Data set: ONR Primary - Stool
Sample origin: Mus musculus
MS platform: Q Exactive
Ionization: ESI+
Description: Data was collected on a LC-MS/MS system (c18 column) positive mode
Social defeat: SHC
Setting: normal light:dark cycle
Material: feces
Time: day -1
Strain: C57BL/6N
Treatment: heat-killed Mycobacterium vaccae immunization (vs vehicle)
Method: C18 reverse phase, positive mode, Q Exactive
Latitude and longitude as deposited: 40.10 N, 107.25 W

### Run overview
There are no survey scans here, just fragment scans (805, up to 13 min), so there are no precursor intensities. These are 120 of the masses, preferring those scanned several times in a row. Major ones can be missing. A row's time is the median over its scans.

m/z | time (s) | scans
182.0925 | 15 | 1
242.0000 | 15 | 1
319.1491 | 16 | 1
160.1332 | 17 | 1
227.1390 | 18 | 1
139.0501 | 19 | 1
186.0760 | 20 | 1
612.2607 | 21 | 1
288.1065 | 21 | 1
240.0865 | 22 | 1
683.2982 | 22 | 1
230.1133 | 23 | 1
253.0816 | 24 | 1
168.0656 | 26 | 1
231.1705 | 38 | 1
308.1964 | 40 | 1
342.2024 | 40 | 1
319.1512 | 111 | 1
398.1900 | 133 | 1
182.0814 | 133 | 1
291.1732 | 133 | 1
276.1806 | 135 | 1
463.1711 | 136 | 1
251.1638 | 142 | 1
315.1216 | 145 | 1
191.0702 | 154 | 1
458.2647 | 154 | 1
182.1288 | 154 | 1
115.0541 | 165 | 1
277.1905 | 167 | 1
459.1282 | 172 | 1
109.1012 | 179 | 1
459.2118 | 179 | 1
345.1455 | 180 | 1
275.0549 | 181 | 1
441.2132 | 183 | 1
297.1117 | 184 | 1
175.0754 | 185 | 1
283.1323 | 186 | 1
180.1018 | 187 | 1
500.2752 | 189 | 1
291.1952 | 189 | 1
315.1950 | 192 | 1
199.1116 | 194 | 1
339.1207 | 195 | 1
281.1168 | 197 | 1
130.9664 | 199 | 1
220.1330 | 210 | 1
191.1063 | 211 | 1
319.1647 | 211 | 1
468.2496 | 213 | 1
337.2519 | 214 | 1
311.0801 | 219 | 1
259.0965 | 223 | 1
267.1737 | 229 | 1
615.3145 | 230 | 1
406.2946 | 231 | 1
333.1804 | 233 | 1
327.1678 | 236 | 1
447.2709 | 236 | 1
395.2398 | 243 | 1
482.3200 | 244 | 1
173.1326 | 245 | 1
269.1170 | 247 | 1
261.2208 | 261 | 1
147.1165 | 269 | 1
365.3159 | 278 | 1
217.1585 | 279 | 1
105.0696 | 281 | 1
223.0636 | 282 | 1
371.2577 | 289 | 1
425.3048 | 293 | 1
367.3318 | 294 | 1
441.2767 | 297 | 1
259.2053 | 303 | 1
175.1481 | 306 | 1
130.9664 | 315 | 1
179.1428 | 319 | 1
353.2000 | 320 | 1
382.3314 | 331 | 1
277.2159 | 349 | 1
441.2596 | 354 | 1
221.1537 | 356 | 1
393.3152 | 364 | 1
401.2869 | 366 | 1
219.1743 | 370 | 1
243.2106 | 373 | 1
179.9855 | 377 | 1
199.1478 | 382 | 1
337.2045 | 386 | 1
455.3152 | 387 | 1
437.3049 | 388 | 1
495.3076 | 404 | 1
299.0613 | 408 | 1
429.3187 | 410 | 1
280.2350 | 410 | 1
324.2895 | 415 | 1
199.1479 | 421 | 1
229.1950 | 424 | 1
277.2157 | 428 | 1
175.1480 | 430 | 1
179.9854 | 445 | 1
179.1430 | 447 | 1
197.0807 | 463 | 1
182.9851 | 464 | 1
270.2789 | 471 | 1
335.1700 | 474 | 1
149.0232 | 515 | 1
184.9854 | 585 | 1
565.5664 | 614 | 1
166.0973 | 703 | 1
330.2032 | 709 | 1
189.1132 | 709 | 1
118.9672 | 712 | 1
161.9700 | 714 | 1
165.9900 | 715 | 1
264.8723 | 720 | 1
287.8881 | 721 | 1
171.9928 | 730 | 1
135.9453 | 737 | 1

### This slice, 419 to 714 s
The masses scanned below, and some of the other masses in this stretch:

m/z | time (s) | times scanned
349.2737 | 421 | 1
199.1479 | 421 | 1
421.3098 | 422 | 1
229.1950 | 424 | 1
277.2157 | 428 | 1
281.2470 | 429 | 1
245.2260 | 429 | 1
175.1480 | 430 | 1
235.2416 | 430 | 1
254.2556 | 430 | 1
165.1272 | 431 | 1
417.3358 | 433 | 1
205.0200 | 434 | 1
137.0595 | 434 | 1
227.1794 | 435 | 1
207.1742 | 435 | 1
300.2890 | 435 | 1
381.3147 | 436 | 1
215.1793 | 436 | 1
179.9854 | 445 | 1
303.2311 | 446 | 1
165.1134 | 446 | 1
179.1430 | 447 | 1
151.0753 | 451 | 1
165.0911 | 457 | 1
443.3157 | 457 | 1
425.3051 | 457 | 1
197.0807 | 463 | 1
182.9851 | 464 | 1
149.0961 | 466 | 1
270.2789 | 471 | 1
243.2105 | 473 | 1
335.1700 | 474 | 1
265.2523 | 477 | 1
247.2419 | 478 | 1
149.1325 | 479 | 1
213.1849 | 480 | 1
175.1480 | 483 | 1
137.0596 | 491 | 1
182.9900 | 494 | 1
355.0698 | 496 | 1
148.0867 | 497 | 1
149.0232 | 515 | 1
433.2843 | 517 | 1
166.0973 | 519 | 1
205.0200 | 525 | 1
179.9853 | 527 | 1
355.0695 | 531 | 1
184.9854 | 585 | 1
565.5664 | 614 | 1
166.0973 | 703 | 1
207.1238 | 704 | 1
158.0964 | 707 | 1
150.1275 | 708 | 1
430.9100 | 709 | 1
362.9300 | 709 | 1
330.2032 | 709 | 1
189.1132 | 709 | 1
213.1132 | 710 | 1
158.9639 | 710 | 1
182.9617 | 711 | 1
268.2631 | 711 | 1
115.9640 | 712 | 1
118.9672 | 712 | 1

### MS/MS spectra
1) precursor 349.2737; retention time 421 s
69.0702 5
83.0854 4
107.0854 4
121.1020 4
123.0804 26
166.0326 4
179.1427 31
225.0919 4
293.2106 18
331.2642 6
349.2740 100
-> Ion formula C22H37O3+; adduct and structure open.
Peaks: m/z 69.0702 C5H9+ | m/z 83.0854 C6H11+ | m/z 107.0854 C8H11+ | m/z 121.1020 C9H13+ | m/z 123.0804 C8H11O+ | m/z 179.1427 C12H19O+ | m/z 293.2106 C18H29O3+ loss of C4H8 | m/z 331.2642 C22H35O2+ loss of H2O | m/z 349.2740 C22H37O3+ (precursor)

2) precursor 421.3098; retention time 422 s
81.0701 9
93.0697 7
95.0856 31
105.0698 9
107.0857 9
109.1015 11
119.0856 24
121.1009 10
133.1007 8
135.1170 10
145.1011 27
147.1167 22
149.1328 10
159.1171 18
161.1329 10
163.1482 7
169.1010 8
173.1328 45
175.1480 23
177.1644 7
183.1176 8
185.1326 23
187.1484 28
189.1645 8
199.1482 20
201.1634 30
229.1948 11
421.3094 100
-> Ion formula C29H41O2+; adduct and structure open.
Peaks: m/z 81.0701 C6H9+ | m/z 93.0697 C7H9+ | m/z 95.0856 C7H11+ | m/z 105.0698 C8H9+ | m/z 107.0857 C8H11+ | m/z 109.1015 C8H13+ | m/z 119.0856 C9H11+ | m/z 121.1009 C9H13+ | m/z 133.1007 C10H13+ | m/z 135.1170 C10H15+ | m/z 145.1011 C11H13+ | m/z 147.1167 C11H15+ | m/z 149.1328 C11H17+ | m/z 159.1171 C12H15+ | m/z 161.1329 C12H17+ | m/z 163.1482 C12H19+ | m/z 169.1010 C13H13+ | m/z 173.1328 C13H17+ | m/z 175.1480 C13H19+ | m/z 177.1644 C13H21+ | m/z 183.1176 C14H15+ | m/z 185.1326 C14H17+ | m/z 187.1484 C14H19+ | m/z 189.1645 C14H21+ | m/z 199.1482 C15H19+ | m/z 201.1634 C15H21+ | m/z 229.1948 C17H25+ | m/z 421.3094 C29H41O2+ (precursor)

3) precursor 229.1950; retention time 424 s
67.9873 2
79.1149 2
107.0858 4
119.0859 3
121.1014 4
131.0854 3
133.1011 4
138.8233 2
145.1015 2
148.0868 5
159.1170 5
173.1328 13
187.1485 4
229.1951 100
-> Ion formula C17H25+; adduct and structure open.
Peaks: m/z 107.0858 C8H11+ | m/z 119.0859 C9H11+ | m/z 121.1014 C9H13+ | m/z 131.0854 C10H11+ loss of C7H14 | m/z 133.1011 C10H13+ loss of C7H12 | m/z 145.1015 C11H13+ loss of C6H12 | m/z 159.1170 C12H15+ loss of C5H10 | m/z 173.1328 C13H17+ loss of C4H8 | m/z 187.1485 C14H19+ loss of C3H6 | m/z 229.1951 C17H25+ (precursor)

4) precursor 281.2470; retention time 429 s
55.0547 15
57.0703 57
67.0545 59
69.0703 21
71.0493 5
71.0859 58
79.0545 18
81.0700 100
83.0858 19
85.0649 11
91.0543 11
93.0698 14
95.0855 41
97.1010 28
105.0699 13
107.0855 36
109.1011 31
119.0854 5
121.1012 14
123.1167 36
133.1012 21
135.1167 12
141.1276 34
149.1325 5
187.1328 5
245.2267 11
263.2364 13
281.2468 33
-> Ion formula C18H33O2+; adduct and structure open. Class: Fatty Acyls.
Peaks: m/z 55.0547 C4H7+ | m/z 57.0703 C4H9+ | m/z 67.0545 C5H7+ | m/z 69.0703 C5H9+ | m/z 71.0493 C4H7O+ | m/z 71.0859 C5H11+ | m/z 79.0545 C6H7+ | m/z 81.0700 C6H9+ | m/z 83.0858 C6H11+ | m/z 85.0649 C5H9O+ | m/z 91.0543 C7H7+ | m/z 93.0698 C7H9+ | m/z 95.0855 C7H11+ | m/z 97.1010 C7H13+ | m/z 105.0699 C8H9+ | m/z 107.0855 C8H11+ | m/z 109.1011 C8H13+ | m/z 119.0854 C9H11+ | m/z 121.1012 C9H13+ | m/z 123.1167 C9H15+ | m/z 133.1012 C10H13+ | m/z 135.1167 C10H15+ | m/z 141.1276 C9H17O+ | m/z 149.1325 C11H17+ | m/z 245.2267 C18H29+ loss of 2 H2O | m/z 263.2364 C18H31O+ loss of H2O | m/z 281.2468 C18H33O2+ (precursor)

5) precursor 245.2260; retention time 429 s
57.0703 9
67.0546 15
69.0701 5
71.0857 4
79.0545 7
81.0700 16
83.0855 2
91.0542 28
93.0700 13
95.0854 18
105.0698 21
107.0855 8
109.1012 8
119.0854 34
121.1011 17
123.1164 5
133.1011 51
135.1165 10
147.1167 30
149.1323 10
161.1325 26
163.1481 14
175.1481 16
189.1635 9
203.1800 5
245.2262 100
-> Ion formula C18H29+; adduct and structure open.
Peaks: m/z 57.0703 C4H9+ | m/z 67.0546 C5H7+ | m/z 69.0701 C5H9+ | m/z 71.0857 C5H11+ | m/z 79.0545 C6H7+ | m/z 81.0700 C6H9+ | m/z 83.0855 C6H11+ | m/z 91.0542 C7H7+ | m/z 93.0700 C7H9+ | m/z 95.0854 C7H11+ | m/z 105.0698 C8H9+ | m/z 107.0855 C8H11+ | m/z 109.1012 C8H13+ | m/z 119.0854 C9H11+ | m/z 121.1011 C9H13+ | m/z 123.1164 C9H15+ | m/z 133.1011 C10H13+ | m/z 135.1165 C10H15+ | m/z 147.1167 C11H15+ loss of C7H14 | m/z 149.1323 C11H17+ loss of C7H12 | m/z 161.1325 C12H17+ loss of C6H12 | m/z 163.1481 C12H19+ loss of C6H10 | m/z 175.1481 C13H19+ loss of C5H10 | m/z 189.1635 C14H21+ loss of C4H8 | m/z 203.1800 C15H23+ loss of C3H6 | m/z 245.2262 C18H29+ (precursor)

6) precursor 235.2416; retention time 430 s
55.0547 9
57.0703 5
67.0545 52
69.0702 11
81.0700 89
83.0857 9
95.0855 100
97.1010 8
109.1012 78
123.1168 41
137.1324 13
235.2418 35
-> Ion formula C17H31+; adduct and structure open.
Peaks: m/z 55.0547 C4H7+ | m/z 57.0703 C4H9+ | m/z 67.0545 C5H7+ | m/z 69.0702 C5H9+ | m/z 81.0700 C6H9+ | m/z 83.0857 C6H11+ | m/z 95.0855 C7H11+ | m/z 97.1010 C7H13+ | m/z 109.1012 C8H13+ | m/z 123.1168 C9H15+ | m/z 137.1324 C10H17+ loss of C7H14 | m/z 235.2418 C17H31+ (precursor)
Candidates, with the chance of each: heptadeca-8,10-dien-7-ol, CCCCCCC=CC=CC(O)CCCCCC as [M+H-H2O]+ (0.08) | heptadeca-9,11-dien-8-ol, CCCCCC=CC=CC(O)CCCCCCC as [M+H-H2O]+ (0.08) | heptadeca-7,9-dien-6-ol, CCCCCCCC=CC=CC(O)CCCCC as [M+H-H2O]+ (0.08) | 3Z,6Z,9Z-Heptadecatriene, CCC=CCC=CCC=CCCCCCCC as [M+H]+ (0.08) | not listed (0.68)

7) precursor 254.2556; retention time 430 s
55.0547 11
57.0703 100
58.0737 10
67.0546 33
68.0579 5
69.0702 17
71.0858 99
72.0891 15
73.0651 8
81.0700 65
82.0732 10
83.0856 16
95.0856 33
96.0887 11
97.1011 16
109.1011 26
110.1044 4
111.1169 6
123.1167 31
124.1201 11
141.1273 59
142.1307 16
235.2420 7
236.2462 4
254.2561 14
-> Best ion formula, uncertain: C17H33O+. What was isolated is the M+1 isotope of that ion.

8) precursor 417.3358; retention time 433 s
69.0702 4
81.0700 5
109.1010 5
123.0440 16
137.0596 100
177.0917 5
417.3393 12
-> Ion formula C27H45O3+; adduct and structure open.
Peaks: m/z 69.0702 C5H9+ | m/z 81.0700 C6H9+ | m/z 109.1010 C8H13+ | m/z 123.0440 C7H7O2+ | m/z 137.0596 C8H9O2+ | m/z 177.0917 C11H13O2+ | m/z 417.3393 C27H45O3+ (precursor)

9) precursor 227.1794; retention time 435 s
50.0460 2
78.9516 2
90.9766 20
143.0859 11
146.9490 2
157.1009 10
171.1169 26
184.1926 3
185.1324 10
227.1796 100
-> Ion formula C17H23+; adduct and structure open.
Peaks: m/z 143.0859 C11H11+ loss of C6H12 | m/z 157.1009 C12H13+ loss of C5H10 | m/z 171.1169 C13H15+ loss of C4H8 | m/z 185.1324 C14H17+ loss of C3H6 | m/z 227.1796 C17H23+ (precursor)

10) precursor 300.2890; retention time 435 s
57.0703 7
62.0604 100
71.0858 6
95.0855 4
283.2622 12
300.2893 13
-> Level 2: Palmitoylethanolamide | C18H37NO2 | [M+H]+ | CCCCCCCCCCCCCCCC(=O)NCCO Lipid shorthand: NAE 16:0. Chain isomers are possible. Belongs to Organic acids and derivatives / Carboximidic acids and derivatives.
Peaks: m/z 57.0703 C4H9+ | m/z 62.0604 C2H8NO+ | m/z 71.0858 C5H11+ | m/z 95.0855 C7H11+ | m/z 283.2622 C18H35O2+ loss of NH3 | m/z 300.2893 C18H38NO2+ (precursor)

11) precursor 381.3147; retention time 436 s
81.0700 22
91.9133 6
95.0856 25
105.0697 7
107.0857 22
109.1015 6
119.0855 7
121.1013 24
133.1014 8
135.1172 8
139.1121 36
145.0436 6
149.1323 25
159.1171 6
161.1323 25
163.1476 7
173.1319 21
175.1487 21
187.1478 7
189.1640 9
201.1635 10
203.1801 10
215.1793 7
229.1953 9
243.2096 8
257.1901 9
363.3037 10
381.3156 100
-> Ion formula C27H41O+; adduct and structure open.
Peaks: m/z 81.0700 C6H9+ | m/z 95.0856 C7H11+ | m/z 105.0697 C8H9+ | m/z 107.0857 C8H11+ | m/z 109.1015 C8H13+ | m/z 119.0855 C9H11+ | m/z 121.1013 C9H13+ | m/z 133.1014 C10H13+ | m/z 135.1172 C10H15+ | m/z 139.1121 C9H15O+ | m/z 149.1323 C11H17+ | m/z 159.1171 C12H15+ | m/z 161.1323 C12H17+ | m/z 163.1476 C12H19+ | m/z 173.1319 C13H17+ | m/z 175.1487 C13H19+ | m/z 187.1478 C14H19+ | m/z 189.1640 C14H21+ | m/z 201.1635 C15H21+ | m/z 203.1801 C15H23+ | m/z 215.1793 C16H23+ | m/z 229.1953 C17H25+ | m/z 257.1901 C18H25O+ | m/z 363.3037 C27H39+ loss of H2O | m/z 381.3156 C27H41O+ (precursor)

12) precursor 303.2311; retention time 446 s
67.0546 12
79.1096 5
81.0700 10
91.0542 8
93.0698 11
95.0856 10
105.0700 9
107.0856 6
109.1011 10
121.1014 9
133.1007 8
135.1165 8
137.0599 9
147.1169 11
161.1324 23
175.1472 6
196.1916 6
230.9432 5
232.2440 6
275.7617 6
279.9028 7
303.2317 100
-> Ion formula C20H31O2+; adduct and structure open. Class: Fatty Acyls.
Peaks: m/z 67.0546 C5H7+ | m/z 81.0700 C6H9+ | m/z 91.0542 C7H7+ | m/z 93.0698 C7H9+ | m/z 95.0856 C7H11+ | m/z 105.0700 C8H9+ | m/z 107.0856 C8H11+ | m/z 109.1011 C8H13+ | m/z 121.1014 C9H13+ | m/z 133.1007 C10H13+ | m/z 135.1165 C10H15+ | m/z 137.0599 C8H9O2+ | m/z 147.1169 C11H15+ | m/z 161.1324 C12H17+ | m/z 175.1472 C13H19+ | m/z 303.2317 C20H31O2+ (precursor)

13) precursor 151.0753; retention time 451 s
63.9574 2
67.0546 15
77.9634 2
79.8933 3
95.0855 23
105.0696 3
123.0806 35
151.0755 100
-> Ion formula C9H11O2+; adduct and structure open.
Peaks: m/z 67.0546 C5H7+ loss of C4H4O2 | m/z 95.0855 C7H11+ loss of C2O2 | m/z 105.0696 C8H9+ loss of CH2O2 | m/z 123.0806 C8H11O+ loss of CO | m/z 151.0755 C9H11O2+ (precursor)

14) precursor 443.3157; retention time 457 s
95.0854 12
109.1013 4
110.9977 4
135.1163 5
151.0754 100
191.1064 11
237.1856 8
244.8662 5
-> Ion formula C28H43O4+; adduct and structure open.
Peaks: m/z 95.0854 C7H11+ | m/z 109.1013 C8H13+ | m/z 135.1163 C10H15+ | m/z 151.0754 C9H11O2+ | m/z 191.1064 C12H15O2+ | m/z 237.1856 C15H25O2+

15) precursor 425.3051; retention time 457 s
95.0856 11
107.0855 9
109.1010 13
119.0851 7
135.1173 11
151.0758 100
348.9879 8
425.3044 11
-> Best ion formula, uncertain: C28H41O3+.
Peaks: m/z 95.0856 C7H11+ | m/z 107.0855 C8H11+ | m/z 109.1010 C8H13+ | m/z 119.0851 C9H11+ | m/z 135.1173 C10H15+ | m/z 151.0758 C9H11O2+ | m/z 425.3044 C28H41O3+ (precursor)

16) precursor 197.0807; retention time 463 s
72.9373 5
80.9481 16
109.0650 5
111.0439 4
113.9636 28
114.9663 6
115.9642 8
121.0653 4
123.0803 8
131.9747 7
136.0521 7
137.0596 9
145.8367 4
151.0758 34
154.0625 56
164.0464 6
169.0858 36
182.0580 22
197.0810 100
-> Ion C10H13O4+, likely [M+H]+ of C10H12O4; structure open.
Peaks: m/z 109.0650 C7H9O+ loss of C3H4O3 | m/z 111.0439 C6H7O2+ loss of C4H6O2 | m/z 121.0653 C8H9O+ loss of C2H4O3 | m/z 123.0803 C8H11O+ loss of C2H2O3 | m/z 136.0521 C8H8O2+• | m/z 137.0596 C8H9O2+ loss of C2H4O2 | m/z 151.0758 C9H11O2+ loss of CH2O2 | m/z 154.0625 C8H10O3+• | m/z 164.0464 C9H8O3+• | m/z 169.0858 C9H13O3+ loss of CO | m/z 182.0580 C9H10O4+• | m/z 197.0810 C10H13O4+ (precursor)
Candidates for C10H12O4 [M+H]+, with the chance of each: 4,5-dimethoxy-3,6-dimethylcyclohexa-3,5-diene-1,2-dione, COC1=C(C)C(=O)C(=O)C(C)=C1OC (0.06) | Aurantiogliocladin, COC1=C(OC)C(=O)C(C)=C(C)C1=O (0.06) | not listed (0.88)

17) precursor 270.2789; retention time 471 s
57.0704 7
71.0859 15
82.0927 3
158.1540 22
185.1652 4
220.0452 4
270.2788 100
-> Ion C17H36NO+, likely [M+H]+ of C17H35NO; structure open.
Peaks: m/z 57.0704 C4H9+ | m/z 71.0859 C5H11+ | m/z 158.1540 C9H20NO+ | m/z 270.2788 C17H36NO+ (precursor)
Candidates for C17H35NO [M+H]+, with the chance of each: N,N-bis(2-ethylhexyl)formamide, CCCCC(CC)CN(C=O)CC(CC)CCCC (0.28) | N,N-dioctylformamide, CCCCCCCCN(C=O)CCCCCCCC (0.06) | N-octylnonanamide, CCCCCCCCNC(=O)CCCCCCCC (0.04) | not listed (0.62)

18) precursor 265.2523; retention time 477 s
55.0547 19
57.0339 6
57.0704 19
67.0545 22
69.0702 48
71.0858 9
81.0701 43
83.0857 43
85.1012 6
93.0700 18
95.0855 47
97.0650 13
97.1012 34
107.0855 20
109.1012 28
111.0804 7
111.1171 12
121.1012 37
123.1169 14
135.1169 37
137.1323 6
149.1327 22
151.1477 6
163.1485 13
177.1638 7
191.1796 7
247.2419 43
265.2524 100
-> Ion formula C18H33O+; adduct and structure open. Class: Fatty Acyls.
Peaks: m/z 55.0547 C4H7+ | m/z 57.0339 C3H5O+ | m/z 57.0704 C4H9+ | m/z 67.0545 C5H7+ | m/z 69.0702 C5H9+ | m/z 71.0858 C5H11+ | m/z 81.0701 C6H9+ | m/z 83.0857 C6H11+ | m/z 85.1012 C6H13+ | m/z 93.0700 C7H9+ | m/z 95.0855 C7H11+ | m/z 97.0650 C6H9O+ | m/z 97.1012 C7H13+ | m/z 107.0855 C8H11+ | m/z 109.1012 C8H13+ | m/z 111.0804 C7H11O+ | m/z 111.1171 C8H15+ | m/z 121.1012 C9H13+ | m/z 123.1169 C9H15+ | m/z 135.1169 C10H15+ | m/z 137.1323 C10H17+ | m/z 149.1327 C11H17+ | m/z 151.1477 C11H19+ | m/z 163.1485 C12H19+ | m/z 177.1638 C13H21+ loss of C5H12O | m/z 191.1796 C14H23+ loss of C4H10O | m/z 247.2419 C18H31+ loss of H2O | m/z 265.2524 C18H33O+ (precursor)

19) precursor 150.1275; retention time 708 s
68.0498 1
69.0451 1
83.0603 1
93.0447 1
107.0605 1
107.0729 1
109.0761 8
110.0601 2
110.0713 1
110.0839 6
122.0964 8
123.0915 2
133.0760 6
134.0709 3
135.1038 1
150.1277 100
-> Ion formula C10H16N+; adduct and structure open.

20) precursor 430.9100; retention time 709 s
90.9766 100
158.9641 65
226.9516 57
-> Reads as salt cluster ion.

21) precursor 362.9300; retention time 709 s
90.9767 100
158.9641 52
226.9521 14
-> Reads as salt cluster ion.

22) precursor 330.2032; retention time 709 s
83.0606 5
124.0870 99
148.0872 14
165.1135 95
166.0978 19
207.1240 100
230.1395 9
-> Low-mass fragments fit 165.1135 C8H13N4+, 124.0870 C6H10N3+. Candidate ion formulas, none certain: C16H24N7O+, score 0.17. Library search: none.

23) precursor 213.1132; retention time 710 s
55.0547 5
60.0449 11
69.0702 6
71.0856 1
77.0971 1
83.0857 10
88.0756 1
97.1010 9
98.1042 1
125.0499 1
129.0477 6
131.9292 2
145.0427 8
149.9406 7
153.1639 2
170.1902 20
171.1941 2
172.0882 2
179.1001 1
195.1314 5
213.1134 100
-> Reads as inorganic or metal-containing ion. A better scan would help confirm this.

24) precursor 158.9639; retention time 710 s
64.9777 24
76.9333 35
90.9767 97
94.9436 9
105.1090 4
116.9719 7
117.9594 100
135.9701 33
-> Reads as salt cluster ion.

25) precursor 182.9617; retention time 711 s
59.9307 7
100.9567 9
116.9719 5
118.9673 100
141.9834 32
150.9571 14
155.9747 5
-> Reads as inorganic or metal-containing ion.

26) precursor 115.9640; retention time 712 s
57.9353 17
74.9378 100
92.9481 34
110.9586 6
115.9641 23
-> Reads as inorganic or metal-containing ion.

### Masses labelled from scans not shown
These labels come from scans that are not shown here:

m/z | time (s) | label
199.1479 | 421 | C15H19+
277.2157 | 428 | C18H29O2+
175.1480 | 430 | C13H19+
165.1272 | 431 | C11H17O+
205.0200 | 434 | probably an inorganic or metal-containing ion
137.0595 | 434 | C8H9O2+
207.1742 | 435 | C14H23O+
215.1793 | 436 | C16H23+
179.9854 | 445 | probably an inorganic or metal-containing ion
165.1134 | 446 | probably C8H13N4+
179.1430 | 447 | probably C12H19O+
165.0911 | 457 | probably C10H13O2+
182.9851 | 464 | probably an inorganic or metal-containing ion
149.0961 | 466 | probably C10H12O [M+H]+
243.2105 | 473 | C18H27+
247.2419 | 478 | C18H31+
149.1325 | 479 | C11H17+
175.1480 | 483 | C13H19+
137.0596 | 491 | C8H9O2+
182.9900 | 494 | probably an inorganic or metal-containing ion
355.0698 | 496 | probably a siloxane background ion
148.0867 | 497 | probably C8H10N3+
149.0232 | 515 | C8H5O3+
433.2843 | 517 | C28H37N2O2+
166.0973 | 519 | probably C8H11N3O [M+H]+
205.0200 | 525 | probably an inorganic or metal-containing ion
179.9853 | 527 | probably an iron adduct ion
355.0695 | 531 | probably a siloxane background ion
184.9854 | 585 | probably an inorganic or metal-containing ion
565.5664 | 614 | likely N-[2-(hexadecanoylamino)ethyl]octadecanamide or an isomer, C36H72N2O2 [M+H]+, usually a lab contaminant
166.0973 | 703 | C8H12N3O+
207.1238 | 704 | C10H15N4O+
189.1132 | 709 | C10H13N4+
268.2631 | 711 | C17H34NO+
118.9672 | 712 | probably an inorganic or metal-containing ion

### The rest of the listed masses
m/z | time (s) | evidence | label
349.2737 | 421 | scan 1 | C22H37O3+
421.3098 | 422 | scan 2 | C29H41O2+
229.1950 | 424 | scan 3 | C17H25+
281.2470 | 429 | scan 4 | C18H33O2+
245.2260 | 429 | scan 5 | C18H29+
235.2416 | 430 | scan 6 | C17H31+
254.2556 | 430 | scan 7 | perhaps an isotope peak of C17H33O+
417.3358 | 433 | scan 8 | C27H45O3+
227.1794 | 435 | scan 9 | C17H23+
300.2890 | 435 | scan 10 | putatively Palmitoylethanolamide or an isomer, C18H37NO2 [M+H]+
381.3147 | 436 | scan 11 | C27H41O+
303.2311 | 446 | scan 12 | C20H31O2+
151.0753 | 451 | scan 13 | C9H11O2+
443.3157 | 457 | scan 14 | C28H43O4+
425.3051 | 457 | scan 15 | tentatively C28H41O3+
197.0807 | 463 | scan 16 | probably C10H12O4 [M+H]+
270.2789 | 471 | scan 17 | probably C17H35NO [M+H]+
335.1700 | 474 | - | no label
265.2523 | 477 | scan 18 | C18H33O+
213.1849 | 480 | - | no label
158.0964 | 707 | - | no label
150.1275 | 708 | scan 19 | probably C10H16N+
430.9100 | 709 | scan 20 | probably a salt cluster ion
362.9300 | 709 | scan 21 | probably a salt cluster ion
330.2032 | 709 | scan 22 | no label
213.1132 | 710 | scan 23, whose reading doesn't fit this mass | no label
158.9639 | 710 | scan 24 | probably a salt cluster ion
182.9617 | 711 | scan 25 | probably an inorganic or metal-containing ion
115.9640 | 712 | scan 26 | probably an inorganic or metal-containing ion